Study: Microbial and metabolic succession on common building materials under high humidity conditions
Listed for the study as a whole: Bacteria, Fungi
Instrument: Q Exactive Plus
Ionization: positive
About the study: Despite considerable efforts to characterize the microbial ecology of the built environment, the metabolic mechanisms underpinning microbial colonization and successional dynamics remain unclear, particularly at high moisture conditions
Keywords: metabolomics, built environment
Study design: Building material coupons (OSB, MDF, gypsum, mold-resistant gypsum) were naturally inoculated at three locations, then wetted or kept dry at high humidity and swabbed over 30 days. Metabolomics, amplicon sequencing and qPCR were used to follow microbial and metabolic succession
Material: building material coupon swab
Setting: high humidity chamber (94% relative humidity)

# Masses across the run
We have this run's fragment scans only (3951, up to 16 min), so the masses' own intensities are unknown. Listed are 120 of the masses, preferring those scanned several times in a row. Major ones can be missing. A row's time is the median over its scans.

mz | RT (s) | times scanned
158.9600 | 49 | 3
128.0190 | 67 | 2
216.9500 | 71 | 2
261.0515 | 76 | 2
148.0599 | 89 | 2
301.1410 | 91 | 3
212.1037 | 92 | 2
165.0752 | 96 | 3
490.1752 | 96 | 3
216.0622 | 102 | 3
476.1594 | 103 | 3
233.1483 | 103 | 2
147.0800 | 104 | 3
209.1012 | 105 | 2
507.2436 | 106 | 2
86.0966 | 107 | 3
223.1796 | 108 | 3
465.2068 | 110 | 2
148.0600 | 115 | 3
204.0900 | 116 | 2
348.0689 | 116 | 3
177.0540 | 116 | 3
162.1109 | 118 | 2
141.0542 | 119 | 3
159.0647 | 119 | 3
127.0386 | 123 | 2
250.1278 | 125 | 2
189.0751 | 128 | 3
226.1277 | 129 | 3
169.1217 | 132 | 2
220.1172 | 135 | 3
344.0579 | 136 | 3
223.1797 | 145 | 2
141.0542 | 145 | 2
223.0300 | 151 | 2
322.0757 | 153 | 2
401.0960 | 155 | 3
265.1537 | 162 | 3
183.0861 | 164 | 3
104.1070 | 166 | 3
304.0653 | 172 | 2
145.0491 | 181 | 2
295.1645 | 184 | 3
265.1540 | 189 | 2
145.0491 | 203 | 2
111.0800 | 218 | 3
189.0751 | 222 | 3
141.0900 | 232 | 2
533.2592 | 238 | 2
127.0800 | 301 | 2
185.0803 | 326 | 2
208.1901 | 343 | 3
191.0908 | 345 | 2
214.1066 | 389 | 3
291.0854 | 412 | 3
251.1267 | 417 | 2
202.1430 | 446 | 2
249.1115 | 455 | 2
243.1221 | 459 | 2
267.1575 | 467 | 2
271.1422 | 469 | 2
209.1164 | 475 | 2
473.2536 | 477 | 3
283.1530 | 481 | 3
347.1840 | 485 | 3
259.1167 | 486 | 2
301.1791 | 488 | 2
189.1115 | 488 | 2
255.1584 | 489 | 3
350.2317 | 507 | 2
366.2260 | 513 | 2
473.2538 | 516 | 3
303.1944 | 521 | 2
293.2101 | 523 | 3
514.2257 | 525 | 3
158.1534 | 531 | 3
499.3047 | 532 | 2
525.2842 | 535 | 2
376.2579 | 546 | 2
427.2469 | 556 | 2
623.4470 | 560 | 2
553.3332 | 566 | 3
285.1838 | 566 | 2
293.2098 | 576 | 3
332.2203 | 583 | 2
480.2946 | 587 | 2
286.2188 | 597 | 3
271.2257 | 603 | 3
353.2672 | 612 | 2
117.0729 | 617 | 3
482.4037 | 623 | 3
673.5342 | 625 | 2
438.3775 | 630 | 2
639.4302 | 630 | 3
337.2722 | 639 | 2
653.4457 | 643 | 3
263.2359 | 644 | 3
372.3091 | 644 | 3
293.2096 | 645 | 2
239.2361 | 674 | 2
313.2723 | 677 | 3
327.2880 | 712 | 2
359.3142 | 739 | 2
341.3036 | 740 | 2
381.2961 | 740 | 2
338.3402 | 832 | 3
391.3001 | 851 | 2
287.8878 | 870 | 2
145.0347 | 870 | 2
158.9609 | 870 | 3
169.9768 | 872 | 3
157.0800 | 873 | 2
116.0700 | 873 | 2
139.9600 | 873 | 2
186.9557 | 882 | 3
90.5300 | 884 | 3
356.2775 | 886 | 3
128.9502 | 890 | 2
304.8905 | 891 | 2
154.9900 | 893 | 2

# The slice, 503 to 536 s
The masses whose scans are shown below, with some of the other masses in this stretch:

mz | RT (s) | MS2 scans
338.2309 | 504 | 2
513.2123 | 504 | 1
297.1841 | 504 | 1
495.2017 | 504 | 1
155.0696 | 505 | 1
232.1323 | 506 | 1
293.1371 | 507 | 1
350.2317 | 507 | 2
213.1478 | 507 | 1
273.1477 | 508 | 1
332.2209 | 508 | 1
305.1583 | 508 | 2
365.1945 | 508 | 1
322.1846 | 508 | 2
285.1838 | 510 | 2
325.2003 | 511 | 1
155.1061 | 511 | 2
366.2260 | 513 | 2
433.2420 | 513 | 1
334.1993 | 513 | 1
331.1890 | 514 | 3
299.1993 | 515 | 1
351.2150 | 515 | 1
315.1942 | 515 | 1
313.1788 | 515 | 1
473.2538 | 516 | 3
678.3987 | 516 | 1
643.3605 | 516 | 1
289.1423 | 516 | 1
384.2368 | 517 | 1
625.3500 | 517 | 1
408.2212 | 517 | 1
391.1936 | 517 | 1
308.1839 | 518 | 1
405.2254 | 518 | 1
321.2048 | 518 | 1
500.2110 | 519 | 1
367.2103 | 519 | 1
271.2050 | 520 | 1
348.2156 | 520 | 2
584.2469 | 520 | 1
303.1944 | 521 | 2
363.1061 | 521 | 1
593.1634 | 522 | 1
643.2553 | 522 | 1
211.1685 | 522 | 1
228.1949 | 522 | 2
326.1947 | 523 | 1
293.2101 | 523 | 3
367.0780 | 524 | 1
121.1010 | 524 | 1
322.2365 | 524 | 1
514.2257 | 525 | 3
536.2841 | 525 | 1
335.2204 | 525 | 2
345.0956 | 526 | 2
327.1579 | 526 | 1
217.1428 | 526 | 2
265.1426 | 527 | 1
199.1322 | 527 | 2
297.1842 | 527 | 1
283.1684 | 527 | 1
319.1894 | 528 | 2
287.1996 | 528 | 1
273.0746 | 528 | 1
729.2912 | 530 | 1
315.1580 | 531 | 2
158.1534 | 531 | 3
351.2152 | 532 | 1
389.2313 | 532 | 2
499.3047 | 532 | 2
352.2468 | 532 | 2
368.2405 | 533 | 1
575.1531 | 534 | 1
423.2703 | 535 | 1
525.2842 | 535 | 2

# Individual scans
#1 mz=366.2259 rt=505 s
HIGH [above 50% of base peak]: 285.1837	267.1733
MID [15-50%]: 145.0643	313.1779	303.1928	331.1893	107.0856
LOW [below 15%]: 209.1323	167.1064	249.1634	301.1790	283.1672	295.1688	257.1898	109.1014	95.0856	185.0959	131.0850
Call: C20H32NO5+; most likely C20H28O5 as [M+NH4]+. No structure assigned. (p = 0.99).
Fragment ions: 331.1893 C20H27O4+ (loss of H2O + NH3) | 301.1790 C19H25O3+ | 295.1688 C20H23O2+ | 285.1837 C19H25O2+ | 267.1733 C19H23O+ | 257.1898 C18H25O+ | 249.1634 C19H21+ | 185.0959 C13H13O+ | 167.1064 C10H15O2+ | 145.0643 C10H9O+ | 131.0850 C10H11+ | 109.1014 C8H13+ | 107.0856 C8H11+ | 95.0856 C7H11+

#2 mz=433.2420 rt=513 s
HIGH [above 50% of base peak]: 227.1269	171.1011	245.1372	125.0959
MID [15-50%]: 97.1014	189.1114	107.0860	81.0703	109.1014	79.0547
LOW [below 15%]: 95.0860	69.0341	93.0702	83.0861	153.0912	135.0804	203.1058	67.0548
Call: Tentative composition C21H37O9+.
Fragment ions: 245.1372 C12H21O5+ | 227.1269 C12H19O4+ | 203.1058 C13H15O2+ | 189.1114 C9H17O4+ | 171.1011 C9H15O3+ | 153.0912 C9H13O2+ | 135.0804 C9H11O+ | 125.0959 C8H13O+ | 109.1014 C8H13+ | 107.0860 C8H11+ | 97.1014 C7H13+ | 95.0860 C7H11+ | 93.0702 C7H9+ | 83.0861 C6H11+ | 81.0703 C6H9+ | 79.0547 C6H7+ | 69.0341 C4H5O+ | 67.0548 C5H7+

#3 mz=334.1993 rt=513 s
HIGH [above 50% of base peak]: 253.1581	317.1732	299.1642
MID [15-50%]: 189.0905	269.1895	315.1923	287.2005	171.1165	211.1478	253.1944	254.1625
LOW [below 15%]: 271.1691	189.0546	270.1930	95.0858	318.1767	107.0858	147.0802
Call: C19H28NO4+; most likely C19H24O4 as [M+NH4]+. No structure assigned. (p = 0.92).
Possible structures for C19H24O4 [M+NH4]+ (probability): CC(=O)c1ccc2c(c1)C(O)CC1C(C)(C(=O)O)CCCC21C: 35% | none of these: 65%
Fragment ions: 317.1732 C19H25O4+ (loss of NH3) | 299.1642 C19H23O3+ (loss of H2O + NH3) | 271.1691 C18H23O2+ (loss of CH5NO2) | 253.1581 C18H21O+ | 211.1478 C16H19+ | 189.0905 C12H13O2+ | 189.0546 C11H9O3+ | 171.1165 C13H15+ | 147.0802 C10H11O+ | 107.0858 C8H11+ | 95.0858 C7H11+

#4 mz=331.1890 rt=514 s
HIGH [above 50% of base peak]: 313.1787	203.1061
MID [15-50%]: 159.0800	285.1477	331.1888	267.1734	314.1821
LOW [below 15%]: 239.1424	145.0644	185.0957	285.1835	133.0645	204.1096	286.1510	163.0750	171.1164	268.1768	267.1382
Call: The ion is C20H27O4+. (p = 1.00). Likely class: Prenol lipids.
Fragment ions: 331.1888 precursor | 313.1787 C20H25O3+ (loss of H2O) | 285.1835 C19H25O2+ (loss of CH2O2) | 285.1477 C18H21O3+ (loss of C2H6O) | 267.1734 C19H23O+ (loss of CH2O2 + H2O) | 239.1424 C17H19O+ (loss of C3H8O3) | 203.1061 C13H15O2+ | 185.0957 C13H13O+ | 163.0750 C10H11O2+ | 159.0800 C11H11O+ | 145.0644 C10H9O+ | 133.0645 C9H9O+

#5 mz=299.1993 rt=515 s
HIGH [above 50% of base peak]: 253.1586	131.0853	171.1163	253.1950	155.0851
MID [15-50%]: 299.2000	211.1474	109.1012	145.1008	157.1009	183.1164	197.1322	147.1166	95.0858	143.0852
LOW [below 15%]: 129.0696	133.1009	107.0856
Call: The ion is C20H27O2+. (p = 1.00).
Fragment ions: 299.2000 precursor | 253.1950 C19H25+ (loss of CH2O2) | 253.1586 C18H21O+ (loss of C2H6O) | 211.1474 C16H19+ (loss of C4H8O2) | 197.1322 C15H17+ | 183.1164 C14H15+ | 171.1163 C13H15+ | 157.1009 C12H13+ | 155.0851 C12H11+ | 147.1166 C11H15+ | 145.1008 C11H13+ | 143.0852 C11H11+ | 133.1009 C10H13+ | 131.0853 C10H11+ | 129.0696 C10H9+ | 109.1012 C8H13+ | 107.0856 C8H11+ | 95.0858 C7H11+

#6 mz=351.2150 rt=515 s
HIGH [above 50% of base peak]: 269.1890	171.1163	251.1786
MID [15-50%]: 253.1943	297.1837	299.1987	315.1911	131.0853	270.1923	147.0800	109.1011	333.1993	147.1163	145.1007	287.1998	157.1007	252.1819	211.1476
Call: C20H31O5+; most likely C20H30O5 as [M+H]+. No structure assigned. (p = 0.97).
Fragment ions: 297.1837 C20H25O2+ (loss of 3 H2O) | 287.1998 C19H27O2+ (loss of CH2O2 + H2O) | 269.1890 C19H25O+ | 253.1943 C19H25+ | 251.1786 C19H23+ | 171.1163 C13H15+ | 157.1007 C12H13+ | 147.1163 C11H15+ | 147.0800 C10H11O+ | 145.1007 C11H13+ | 131.0853 C10H11+ | 109.1011 C8H13+

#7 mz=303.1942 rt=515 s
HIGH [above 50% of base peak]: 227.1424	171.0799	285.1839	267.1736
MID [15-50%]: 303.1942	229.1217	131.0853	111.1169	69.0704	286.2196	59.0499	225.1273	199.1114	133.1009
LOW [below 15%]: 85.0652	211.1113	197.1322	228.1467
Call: The ion is C19H27O3+. (p = 0.99).
Fragment ions: 303.1942 precursor | 285.1839 C19H25O2+ (loss of H2O) | 267.1736 C19H23O+ (loss of 2 H2O) | 229.1217 C15H17O2+ (loss of C4H10O) | 227.1424 C16H19O+ (loss of C3H8O2) | 225.1273 C16H17O+ | 199.1114 C14H15O+ | 197.1322 C15H17+ | 171.0799 C12H11O+ | 133.1009 C10H13+ | 131.0853 C10H11+ | 111.1169 C8H15+ | 85.0652 C5H9O+ | 69.0704 C5H9+ | 59.0499 C3H7O+

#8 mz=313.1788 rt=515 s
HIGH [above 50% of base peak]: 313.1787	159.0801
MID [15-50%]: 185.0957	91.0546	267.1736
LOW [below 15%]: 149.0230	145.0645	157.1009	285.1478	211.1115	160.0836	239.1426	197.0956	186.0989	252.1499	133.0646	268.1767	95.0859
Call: Appears at about the same time as scan 1, and the two masses fit one molecule, C20H28O5, as [M+NH4]+ there and [M+H-2H2O]+ here. So this ion is probably C20H25O3+.
Fragment ions: 313.1787 precursor | 285.1478 C18H21O3+ (loss of C2H4) | 267.1736 C19H23O+ (loss of CH2O2) | 239.1426 C17H19O+ (loss of C3H6O2) | 211.1115 C15H15O+ | 197.0956 C14H13O+ | 185.0957 C13H13O+ | 159.0801 C11H11O+ | 157.1009 C12H13+ | 149.0230 C8H5O3+ | 145.0645 C10H9O+ | 133.0646 C9H9O+ | 91.0546 C7H7+

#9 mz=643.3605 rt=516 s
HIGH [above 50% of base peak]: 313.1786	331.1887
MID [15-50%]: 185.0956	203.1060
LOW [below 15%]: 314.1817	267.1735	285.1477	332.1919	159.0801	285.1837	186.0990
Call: The ion is C40H51O7+. Another ion of the same compound would help confirm this. (p = 0.93).
Fragment ions: 331.1887 C20H27O4+ | 313.1786 C20H25O3+ | 285.1477 C18H21O3+ | 267.1735 C19H23O+ | 203.1060 C13H15O2+ | 185.0956 C13H13O+ | 159.0801 C11H11O+

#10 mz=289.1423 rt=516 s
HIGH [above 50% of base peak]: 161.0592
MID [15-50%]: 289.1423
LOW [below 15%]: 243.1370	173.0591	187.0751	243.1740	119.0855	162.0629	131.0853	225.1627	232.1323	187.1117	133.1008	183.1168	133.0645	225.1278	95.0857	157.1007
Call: The ion is C17H21O4+. (p = 1.00). Likely class: Prenol lipids.
Fragment ions: 289.1423 precursor | 243.1370 C16H19O2+ (loss of CH2O2) | 187.0751 C12H11O2+ | 173.0591 C11H9O2+ | 161.0592 C10H9O2+ | 131.0853 C10H11+ | 119.0855 C9H11+

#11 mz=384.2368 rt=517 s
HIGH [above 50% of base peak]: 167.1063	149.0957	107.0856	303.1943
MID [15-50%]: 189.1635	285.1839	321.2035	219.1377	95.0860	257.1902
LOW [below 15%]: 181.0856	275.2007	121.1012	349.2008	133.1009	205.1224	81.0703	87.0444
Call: C20H34NO6+; most likely C20H30O6 as [M+NH4]+. No structure assigned. (p = 0.93).
Fragment ions: 349.2008 C20H29O5+ (loss of H2O + NH3) | 303.1943 C19H27O3+ | 285.1839 C19H25O2+ | 275.2007 C18H27O2+ | 257.1902 C18H25O+ | 219.1377 C14H19O2+ | 205.1224 C13H17O2+ | 189.1635 C14H21+ | 181.0856 C10H13O3+ | 167.1063 C10H15O2+ | 149.0957 C10H13O+ | 133.1009 C10H13+ | 121.1012 C9H13+ | 107.0856 C8H11+ | 95.0860 C7H11+ | 87.0444 C4H7O2+ | 81.0703 C6H9+

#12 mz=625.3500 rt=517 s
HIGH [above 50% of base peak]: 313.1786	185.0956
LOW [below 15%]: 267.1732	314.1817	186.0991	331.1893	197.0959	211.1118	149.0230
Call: The ion is C40H49O6+. (p = 0.97).
Fragment ions: 331.1893 C20H27O4+ | 313.1786 C20H25O3+ | 267.1732 C19H23O+ | 185.0956 C13H13O+

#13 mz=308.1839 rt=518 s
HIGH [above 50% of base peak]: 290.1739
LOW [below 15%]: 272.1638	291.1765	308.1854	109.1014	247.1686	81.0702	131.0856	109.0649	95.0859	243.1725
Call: C17H26NO4+; most likely C17H25NO4 as [M+H]+. No structure assigned. (p = 0.89).
Fragment ions: 308.1854 precursor | 290.1739 C17H24NO3+ (loss of H2O) | 272.1638 C17H22NO2+ (loss of 2 H2O)

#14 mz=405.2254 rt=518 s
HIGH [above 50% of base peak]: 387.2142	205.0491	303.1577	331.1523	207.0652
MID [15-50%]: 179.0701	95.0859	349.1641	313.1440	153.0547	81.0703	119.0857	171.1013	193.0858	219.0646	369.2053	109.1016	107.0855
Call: C23H33O6+; most likely C23H32O6 as [M+H]+. No structure assigned. (p = 0.94).
Fragment ions: 369.2053 C23H29O4+ (loss of 2 H2O) | 349.1641 C19H25O6+ (loss of C4H8) | 331.1523 C19H23O5+ (loss of C4H10O) | 303.1577 C18H23O4+ | 219.0646 C12H11O4+ | 207.0652 C11H11O4+ | 205.0491 C11H9O4+ | 193.0858 C11H13O3+ | 179.0701 C10H11O3+ | 171.1013 C9H15O3+ | 153.0547 C8H9O3+ | 119.0857 C9H11+ | 109.1016 C8H13+ | 107.0855 C8H11+ | 95.0859 C7H11+ | 81.0703 C6H9+

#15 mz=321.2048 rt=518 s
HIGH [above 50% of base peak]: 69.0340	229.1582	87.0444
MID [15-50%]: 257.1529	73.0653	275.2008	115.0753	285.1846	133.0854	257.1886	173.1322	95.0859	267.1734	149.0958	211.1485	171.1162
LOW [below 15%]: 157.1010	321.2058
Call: The ion is C19H29O4+. (p = 1.00).
Fragment ions: 321.2058 precursor | 285.1846 C19H25O2+ (loss of 2 H2O) | 275.2008 C18H27O2+ (loss of CH2O2) | 267.1734 C19H23O+ (loss of 3 H2O) | 257.1529 C17H21O2+ | 229.1582 C16H21O+ (loss of C3H8O3) | 211.1485 C16H19+ | 173.1322 C13H17+ | 171.1162 C13H15+ | 157.1010 C12H13+ | 149.0958 C10H13O+ | 115.0753 C6H11O2+ | 95.0859 C7H11+ | 87.0444 C4H7O2+ | 73.0653 C4H9O+ | 69.0340 C4H5O+

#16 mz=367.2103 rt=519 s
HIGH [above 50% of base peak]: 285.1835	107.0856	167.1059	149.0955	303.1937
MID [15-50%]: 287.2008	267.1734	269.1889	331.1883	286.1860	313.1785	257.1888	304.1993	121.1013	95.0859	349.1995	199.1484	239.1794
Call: Elutes with scan 11, and the two masses fit one molecule, C20H30O6, as [M+NH4]+ there and [M+H]+ here. That would make the ion C20H31O6+.
Fragment ions: 349.1995 C20H29O5+ (loss of H2O) | 313.1785 C20H25O3+ (loss of 3 H2O) | 287.2008 C19H27O2+ (loss of CH4O4) | 285.1835 C19H25O2+ | 269.1889 C19H25O+ | 267.1734 C19H23O+ | 257.1888 C18H25O+ | 239.1794 C18H23+ | 199.1484 C15H19+ | 167.1059 C10H15O2+ | 149.0955 C10H13O+ | 121.1013 C9H13+ | 107.0856 C8H11+ | 95.0859 C7H11+

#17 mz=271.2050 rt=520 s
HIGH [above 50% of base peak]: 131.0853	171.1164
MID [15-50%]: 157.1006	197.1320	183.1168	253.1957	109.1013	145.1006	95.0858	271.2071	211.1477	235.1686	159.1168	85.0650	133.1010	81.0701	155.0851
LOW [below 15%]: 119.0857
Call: The ion is C19H27O+. (p = 1.00). Likely class: Prenol lipids.
Fragment ions: 271.2071 precursor | 253.1957 C19H25+ (loss of H2O) | 211.1477 C16H19+ (loss of C3H8O) | 197.1320 C15H17+ (loss of C4H10O) | 183.1168 C14H15+ (loss of C5H12O) | 171.1164 C13H15+ | 159.1168 C12H15+ | 157.1006 C12H13+ | 155.0851 C12H11+ | 145.1006 C11H13+ | 133.1010 C10H13+ | 131.0853 C10H11+ | 119.0857 C9H11+ | 109.1013 C8H13+ | 95.0858 C7H11+ | 85.0650 C5H9O+ | 81.0701 C6H9+

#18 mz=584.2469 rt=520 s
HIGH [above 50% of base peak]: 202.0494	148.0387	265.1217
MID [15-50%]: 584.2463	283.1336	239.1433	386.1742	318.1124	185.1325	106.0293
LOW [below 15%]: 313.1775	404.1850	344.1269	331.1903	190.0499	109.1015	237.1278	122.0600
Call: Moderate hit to Pyripyropene A, CC(=O)OCC1(C)C(OC(C)=O)CCC2(C)C1CC(OC(C)=O)C1(C)Oc3cc(-c4cccnc4)oc(=O)c3C(O)C21; C31H37NO10 as [M+H]+. The formula is firmer than the structure. Compound class: Lipids and lipid-like molecules / Steroids and steroid derivatives.
Fragment ions: 584.2463 precursor | 404.1850 C25H26NO4+ | 386.1742 C25H24NO3+ | 318.1124 C20H16NO3+ | 283.1336 C18H19O3+ | 265.1217 C18H17O2+ | 239.1433 C17H19O+ | 202.0494 C11H8NO3+ | 190.0499 C10H8NO3+ | 185.1325 C14H17+ | 148.0387 C8H6NO2+ | 122.0600 C7H8NO+ | 106.0293 C6H4NO+

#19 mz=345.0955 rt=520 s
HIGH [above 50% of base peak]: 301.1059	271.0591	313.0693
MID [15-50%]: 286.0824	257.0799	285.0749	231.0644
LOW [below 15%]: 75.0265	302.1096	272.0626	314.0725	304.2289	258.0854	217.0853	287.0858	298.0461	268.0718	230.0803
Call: Neutral formula C18H16O7 ([M+H]+); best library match Trypacidin, SMILES COC(=O)C1=CC(=O)C=C(OC)C12Oc1cc(C)cc(OC)c1C2=O. (Organoheterocyclic compounds > Benzofurans).
Fragment ions: 313.0693 C17H13O6+ (loss of CH4O) | 301.1059 C17H17O5+ (loss of CO2) | 286.0824 C16H14O5+• | 285.0749 C16H13O5+ from *C1=CC(=O)C=C(OC)C12Oc1cc(C)cc(OC)c1C2=O | 271.0591 C15H11O5+ (loss of C3H6O2) | 257.0799 C15H13O4+ (loss of C3H4O3)

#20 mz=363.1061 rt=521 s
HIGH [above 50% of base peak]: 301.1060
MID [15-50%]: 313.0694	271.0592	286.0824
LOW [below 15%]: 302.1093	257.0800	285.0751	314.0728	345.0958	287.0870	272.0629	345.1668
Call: C18H19O8+; most likely C18H18O8 as [M+H]+. No structure assigned. (p = 1.00). Likely class: Benzene and substituted derivatives.
Possible structures for C18H18O8 [M+H]+ (probability): COC(=O)c1cc(OC)cc(OC)c1Oc1cc(C)cc(O)c1C(=O)O (in silico): 6% | 8'-O-methylasterric acid, COC(=O)c1cc(O)cc(OC)c1Oc1cc(C)cc(OC)c1C(=O)O: 5% | none of these: 89%
Fragment ions: 313.0694 C17H13O6+ | 301.1060 C17H17O5+ (loss of CH2O3) | 286.0824 C16H14O5+• | 285.0751 C16H13O5+ (loss of C2H6O3) | 271.0592 C15H11O5+ (loss of C3H8O3) | 257.0800 C15H13O4+

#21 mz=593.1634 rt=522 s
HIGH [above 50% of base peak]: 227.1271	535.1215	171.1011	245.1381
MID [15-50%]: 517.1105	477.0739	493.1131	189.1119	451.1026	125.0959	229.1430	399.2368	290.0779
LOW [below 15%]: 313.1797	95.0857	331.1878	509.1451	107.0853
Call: Tentative composition C31H29O12+. (p = 0.58).
Possible structures for C31H28O12 [M+H]+ (probability): aurasperone C, COc1cc(OC)c2c(O)c3c(c(-c4c(O)cc5cc6c(c(O)c5c4OC)C(=O)CC(C)(O)O6)c2c1)OC(C)(O)CC3=O: 31% | CCOCOc1cc2c(c(OC)c1C#CCCc1cc3cc(C(=O)OC)oc(=O)c3c(OC)c1O)C(=O)C=C(OC)C2=O: 3% | none of these: 66%
Fragment ions: 535.1215 C28H23O11+ (loss of C3H6O) | 517.1105 C28H21O10+ (loss of C3H8O2) | 509.1451 C27H25O10+ (loss of C4H4O2) | 493.1131 C26H21O10+ | 451.1026 C24H19O9+ | 290.0779 C15H14O6+• | 227.1271 C12H19O4+ | 189.1119 C9H17O4+ | 171.1011 C9H15O3+ | 125.0959 C8H13O+ | 107.0853 C8H11+ | 95.0857 C7H11+

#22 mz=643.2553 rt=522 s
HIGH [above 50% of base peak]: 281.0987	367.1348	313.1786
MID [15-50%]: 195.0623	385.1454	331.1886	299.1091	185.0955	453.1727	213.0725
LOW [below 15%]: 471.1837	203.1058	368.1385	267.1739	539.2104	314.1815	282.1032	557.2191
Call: Likely CC(O)CC(=O)OC(C)CC(=O)OC(C)CC(=O)OC(C)CC(=O)OC(C)CC(=O)OC(C)CC(=O)OC(C)CC(=O)O (C28H44O15, [M+Na]+). (p = 0.77). Likely class: Carboxylic acids and derivatives.
Possible structures for C28H44O15 [M+Na]+ (probability): CC(O)CC(=O)OC(C)CC(=O)OC(C)CC(=O)OC(C)CC(=O)OC(C)CC(=O)OC(C)CC(=O)OC(C)CC(=O)O: 77% | none of these: 23%
Fragment ions: 557.2191 C24H38NaO13+ (loss of C4H6O2) | 453.1727 C20H30NaO10+ | 385.1454 C16H26NaO9+ | 367.1348 C16H24NaO8+ | 331.1886 C18H28NaO4+ | 313.1786 C20H25O3+ | 299.1091 C12H20NaO7+ | 281.0987 C12H18NaO6+ | 267.1739 C19H23O+ | 213.0725 C8H14NaO5+ | 203.1058 C13H15O2+ | 195.0623 C8H12NaO4+ | 185.0955 C13H13O+

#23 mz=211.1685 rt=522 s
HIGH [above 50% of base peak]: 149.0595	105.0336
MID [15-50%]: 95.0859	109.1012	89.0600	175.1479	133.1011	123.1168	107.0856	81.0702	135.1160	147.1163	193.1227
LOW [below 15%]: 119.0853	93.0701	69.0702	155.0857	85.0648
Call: C13H23O2+; most likely C13H22O2 as [M+H]+. No structure assigned. (p = 0.92).
Fragment ions: 175.1479 C13H19+ (loss of 2 H2O) | 147.1163 C11H15+ | 135.1160 C10H15+ (loss of C3H8O2) | 133.1011 C10H13+ | 123.1168 C9H15+ (loss of C4H8O2) | 109.1012 C8H13+ | 107.0856 C8H11+ | 95.0859 C7H11+ | 93.0701 C7H9+ | 85.0648 C5H9O+ | 81.0702 C6H9+ | 69.0702 C5H9+

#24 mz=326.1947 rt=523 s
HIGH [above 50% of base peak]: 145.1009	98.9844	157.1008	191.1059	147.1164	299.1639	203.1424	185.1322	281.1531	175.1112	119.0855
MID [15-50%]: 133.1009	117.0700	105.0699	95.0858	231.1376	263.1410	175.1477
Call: C17H28NO5+; most likely C17H24O5 as [M+NH4]+. No structure assigned. (p = 0.82).
Possible structures for C17H24O5 [M+NH4]+ (probability): CC(=O)OC1CCC2(C)CCC3C(C)C(=O)OC3C23OC13C: 4% | C=C1CCC(OC(C)=O)C2(C)CCC3C(C)C(=O)OC3C12O: 4% | C=C1CCC(O)C2(C)CC3OC(=O)C(C)C3C(OC(C)=O)C12: 3% | none of these: 89%
Fragment ions: 231.1376 C15H19O2+ | 203.1424 C14H19O+ | 191.1059 C12H15O2+ | 185.1322 C14H17+ | 175.1477 C13H19+ | 175.1112 C12H15O+ | 157.1008 C12H13+ | 147.1164 C11H15+ | 145.1009 C11H13+ | 133.1009 C10H13+ | 119.0855 C9H11+ | 117.0700 C9H9+ | 105.0699 C8H9+ | 95.0858 C7H11+

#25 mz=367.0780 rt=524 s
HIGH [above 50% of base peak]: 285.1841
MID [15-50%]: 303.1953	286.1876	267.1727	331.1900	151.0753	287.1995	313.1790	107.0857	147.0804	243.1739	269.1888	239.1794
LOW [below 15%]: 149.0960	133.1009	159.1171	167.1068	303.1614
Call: Comes out with scan 19, and together they fit one molecule, C18H16O7, as [M+H]+ there and [M+Na]+ here. The ion is then C18H16NaO7+.

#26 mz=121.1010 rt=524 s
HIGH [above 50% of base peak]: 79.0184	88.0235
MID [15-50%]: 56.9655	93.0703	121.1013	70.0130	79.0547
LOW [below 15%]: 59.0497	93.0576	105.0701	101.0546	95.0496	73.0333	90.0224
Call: Tentative composition C9H13+. This scan alone may not settle the call. Much of the strong signal is not assigned to this ion.

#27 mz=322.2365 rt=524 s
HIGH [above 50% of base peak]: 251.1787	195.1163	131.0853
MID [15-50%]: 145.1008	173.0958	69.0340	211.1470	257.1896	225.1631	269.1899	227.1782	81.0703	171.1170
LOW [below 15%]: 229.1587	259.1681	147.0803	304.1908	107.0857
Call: C19H32NO3+; most likely C19H28O3 as [M+NH4]+. No structure assigned. (p = 0.78).
Possible structures for C19H28O3 [M+NH4]+ (probability): 7a hydroxy dhea, CC12CCC3C(C(O)C=C4CC(O)CCC43C)C1CCC2=O: 34% | CC12CCC3C(CC=C4C(O)CCCC43CO)C1CCC2=O: 6% | CC12CCC3C(CC(O)C4=CCCCC43CO)C1CCC2=O: 5% | CC12CC(O)C3C(CC=C4CC(O)CCC43C)C1CCC2=O: 4% | none of these: 51%
Fragment ions: 269.1899 C19H25O+ (loss of 2 H2O + NH3) | 259.1681 C17H23O2+ | 257.1896 C18H25O+ | 251.1787 C19H23+ | 229.1587 C16H21O+ | 225.1631 C17H21+ | 211.1470 C16H19+ | 173.0958 C12H13O+ | 171.1170 C13H15+ | 147.0803 C10H11O+ | 145.1008 C11H13+ | 131.0853 C10H11+ | 107.0857 C8H11+ | 81.0703 C6H9+ | 69.0340 C4H5O+

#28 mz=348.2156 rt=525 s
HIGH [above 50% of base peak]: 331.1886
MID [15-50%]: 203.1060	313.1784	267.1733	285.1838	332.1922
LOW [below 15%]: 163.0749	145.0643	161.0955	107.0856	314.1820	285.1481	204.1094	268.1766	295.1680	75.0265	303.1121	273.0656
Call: C20H30NO4+; most likely C20H26O4 as [M+NH4]+. No structure assigned. (p = 0.97). Likely class: Prenol lipids.
Possible structures for C20H26O4 [M+NH4]+ (probability): 15-Hydroxy-7-oxodehydroabietic acid, CC(C)(O)c1ccc2c(c1)C(=O)CC1C(C)(C(=O)O)CCCC21C: 17% | none of these: 83%
Fragment ions: 313.1784 C20H25O3+ (loss of H2O + NH3) | 285.1838 C19H25O2+ (loss of CH5NO2) | 285.1481 C18H21O3+ | 267.1733 C19H23O+ | 203.1060 C13H15O2+ | 163.0749 C10H11O2+ | 161.0955 C11H13O+ | 145.0643 C10H9O+ | 107.0856 C8H11+

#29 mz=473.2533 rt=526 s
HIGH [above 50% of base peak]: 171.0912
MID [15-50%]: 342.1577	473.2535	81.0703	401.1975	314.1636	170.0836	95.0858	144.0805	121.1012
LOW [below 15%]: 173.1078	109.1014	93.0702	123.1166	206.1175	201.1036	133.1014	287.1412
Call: By mass alone: 173.1078 C11H13N2+, 171.0912 C11H11N2+, 144.0805 C10H10N+, 133.1014 C10H13+, 123.1166 C9H15+, 121.1012 C9H13+, 109.1014 C8H13+, 95.0858 C7H11+, 93.0702 C7H9+, 81.0703 C6H9+. No formula scored well. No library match.

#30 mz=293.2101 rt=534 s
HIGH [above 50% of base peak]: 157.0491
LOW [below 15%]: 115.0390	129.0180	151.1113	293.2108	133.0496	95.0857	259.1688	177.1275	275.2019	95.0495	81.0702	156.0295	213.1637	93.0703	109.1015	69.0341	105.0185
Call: The ion is C18H29O3+. This scan alone may not settle the call. Much of the strong signal is not assigned to this ion.

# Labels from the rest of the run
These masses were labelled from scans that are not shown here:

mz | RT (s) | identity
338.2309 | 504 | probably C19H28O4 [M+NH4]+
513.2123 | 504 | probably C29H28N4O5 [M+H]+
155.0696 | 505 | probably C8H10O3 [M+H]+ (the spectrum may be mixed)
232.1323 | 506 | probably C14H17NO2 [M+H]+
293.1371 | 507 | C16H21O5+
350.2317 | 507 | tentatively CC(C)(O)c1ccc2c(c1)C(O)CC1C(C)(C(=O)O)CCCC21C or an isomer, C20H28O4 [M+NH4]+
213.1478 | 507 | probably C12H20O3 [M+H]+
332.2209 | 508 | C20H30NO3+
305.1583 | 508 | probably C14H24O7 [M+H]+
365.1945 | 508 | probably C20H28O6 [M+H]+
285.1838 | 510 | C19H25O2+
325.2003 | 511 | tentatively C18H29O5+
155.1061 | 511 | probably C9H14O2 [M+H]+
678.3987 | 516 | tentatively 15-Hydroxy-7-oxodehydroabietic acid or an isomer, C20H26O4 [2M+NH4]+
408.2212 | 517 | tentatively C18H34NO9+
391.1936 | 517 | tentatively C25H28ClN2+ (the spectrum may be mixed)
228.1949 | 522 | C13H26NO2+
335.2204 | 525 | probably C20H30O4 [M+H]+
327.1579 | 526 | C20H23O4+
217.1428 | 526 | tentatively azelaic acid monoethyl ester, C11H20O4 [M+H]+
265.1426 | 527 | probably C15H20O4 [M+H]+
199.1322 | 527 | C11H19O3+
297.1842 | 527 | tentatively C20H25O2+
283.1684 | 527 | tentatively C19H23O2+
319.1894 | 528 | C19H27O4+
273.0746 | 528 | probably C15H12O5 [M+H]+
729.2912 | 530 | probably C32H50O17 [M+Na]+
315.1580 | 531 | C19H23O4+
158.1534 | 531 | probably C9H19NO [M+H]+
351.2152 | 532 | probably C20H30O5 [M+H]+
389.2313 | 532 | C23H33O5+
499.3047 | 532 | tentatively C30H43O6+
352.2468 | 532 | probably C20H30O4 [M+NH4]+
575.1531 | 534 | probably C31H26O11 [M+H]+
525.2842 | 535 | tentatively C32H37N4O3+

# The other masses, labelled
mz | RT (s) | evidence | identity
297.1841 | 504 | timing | probably [M+H-2H2O]+ of the molecule that gives 350.2317 (C20H28O4)
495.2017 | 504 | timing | probably [M+H-H2O]+ of the molecule that gives 513.2123 (C29H28N4O5)
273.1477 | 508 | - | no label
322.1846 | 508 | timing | probably [M+NH4]+ of the molecule that gives 305.1583 (C14H24O7)
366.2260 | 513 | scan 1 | probably C20H28O5 [M+NH4]+
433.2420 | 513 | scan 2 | tentatively C21H37O9+
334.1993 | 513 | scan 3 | probably C19H24O4 [M+NH4]+
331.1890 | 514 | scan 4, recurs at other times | C20H27O4+ (perhaps background, or a peak's tail)
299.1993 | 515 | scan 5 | C20H27O2+
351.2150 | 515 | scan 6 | probably C20H30O5 [M+H]+
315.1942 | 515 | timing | probably [M+H-2H2O]+ of the molecule that gives 351.2150 (C20H30O5)
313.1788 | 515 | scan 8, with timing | probably [M+H-H2O]+ of the molecule that gives 678.3987 (tentatively 15-Hydroxy-7-oxodehydroabietic acid or an isomer)
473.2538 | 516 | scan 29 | no label
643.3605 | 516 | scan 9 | probably C40H51O7+
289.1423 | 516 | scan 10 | C17H21O4+
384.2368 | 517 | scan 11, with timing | probably [M+NH4]+ of the molecule that gives 367.2103 (C20H30O6)
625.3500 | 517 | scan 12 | C40H49O6+
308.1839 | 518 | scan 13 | probably C17H25NO4 [M+H]+
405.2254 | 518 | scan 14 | probably C23H32O6 [M+H]+
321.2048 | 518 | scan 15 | C19H29O4+
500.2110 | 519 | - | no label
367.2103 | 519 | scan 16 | probably C20H30O6 [M+H]+
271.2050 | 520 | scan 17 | C19H27O+
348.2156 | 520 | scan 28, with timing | probably [M+NH4]+ of the molecule that gives 678.3987 (tentatively 15-Hydroxy-7-oxodehydroabietic acid or an isomer)
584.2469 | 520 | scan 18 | tentatively Pyripyropene A or an isomer, C31H37NO10 [M+H]+
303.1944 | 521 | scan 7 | C19H27O3+
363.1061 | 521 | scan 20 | probably C18H18O8 [M+H]+
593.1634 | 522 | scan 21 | tentatively C31H29O12+
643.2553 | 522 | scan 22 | likely CC(O)CC(=O)OC(C)CC(=O)OC(C)CC(=O)OC(C)CC(=O)OC(C)CC(=O)OC(C)CC(=O)OC(C)CC(=O)O, C28H44O15 [M+Na]+, usually a lab contaminant
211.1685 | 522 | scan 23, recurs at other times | probably C13H22O2 [M+H]+ (perhaps background, or a peak's tail)
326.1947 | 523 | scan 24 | probably C17H24O5 [M+NH4]+
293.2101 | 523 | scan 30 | probably C18H29O3+ (the spectrum may be mixed)
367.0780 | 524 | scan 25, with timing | probably [M+Na]+ of the molecule that gives 345.0956 (putatively Trypacidin)
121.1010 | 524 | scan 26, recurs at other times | tentatively C9H13+ (the spectrum may be mixed) (perhaps background, or a peak's tail)
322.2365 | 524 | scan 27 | probably C19H28O3 [M+NH4]+
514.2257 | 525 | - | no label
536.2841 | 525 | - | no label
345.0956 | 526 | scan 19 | putatively Trypacidin, C18H16O7 [M+H]+
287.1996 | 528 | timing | probably [M+H-H2O]+ of the molecule that gives 322.2365 (C19H28O3)
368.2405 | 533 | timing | probably [M+NH4]+ of the molecule that gives 351.2152 (C20H30O5)
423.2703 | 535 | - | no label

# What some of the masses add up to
- At 504 s, 2 masses probably come from one molecule, C29H28N4O5: 513.2123 [M+H]+ and 495.2017 [M+H-H2O]+.
- At 507 s, 2 masses probably come from one molecule, tentatively CC(C)(O)c1ccc2c(c1)C(O)CC1C(C)(C(=O)O)CCCC21C or an isomer (C20H28O4): 350.2317 [M+NH4]+ and 297.1841 [M+H-2H2O]+.
- At 508 s, 2 masses probably come from one molecule, C14H24O7: 305.1583 [M+H]+ and 322.1846 [M+NH4]+.
- At 515 s, 2 masses probably come from one molecule, C20H30O5: 351.2150 [M+H]+ and 315.1942 [M+H-2H2O]+.
- At 516 s, 3 masses probably come from one molecule, tentatively 15-Hydroxy-7-oxodehydroabietic acid or an isomer (C20H26O4): 678.3987 [2M+NH4]+, 348.2156 [M+NH4]+ and 313.1788 [M+H-H2O]+.
- At 519 s, 2 masses probably come from one molecule, C20H30O6: 367.2103 [M+H]+ and 384.2368 [M+NH4]+.
- At 524 s, 2 masses probably come from one molecule, C19H28O3: 322.2365 [M+NH4]+ and 287.1996 [M+H-H2O]+.
- At 526 s, 2 masses probably come from one molecule, putatively Trypacidin (C18H16O7): 345.0956 [M+H]+ and 367.0780 [M+Na]+.
- At 532 s, 2 masses probably come from one molecule, C20H30O5: 351.2152 [M+H]+ and 368.2405 [M+NH4]+.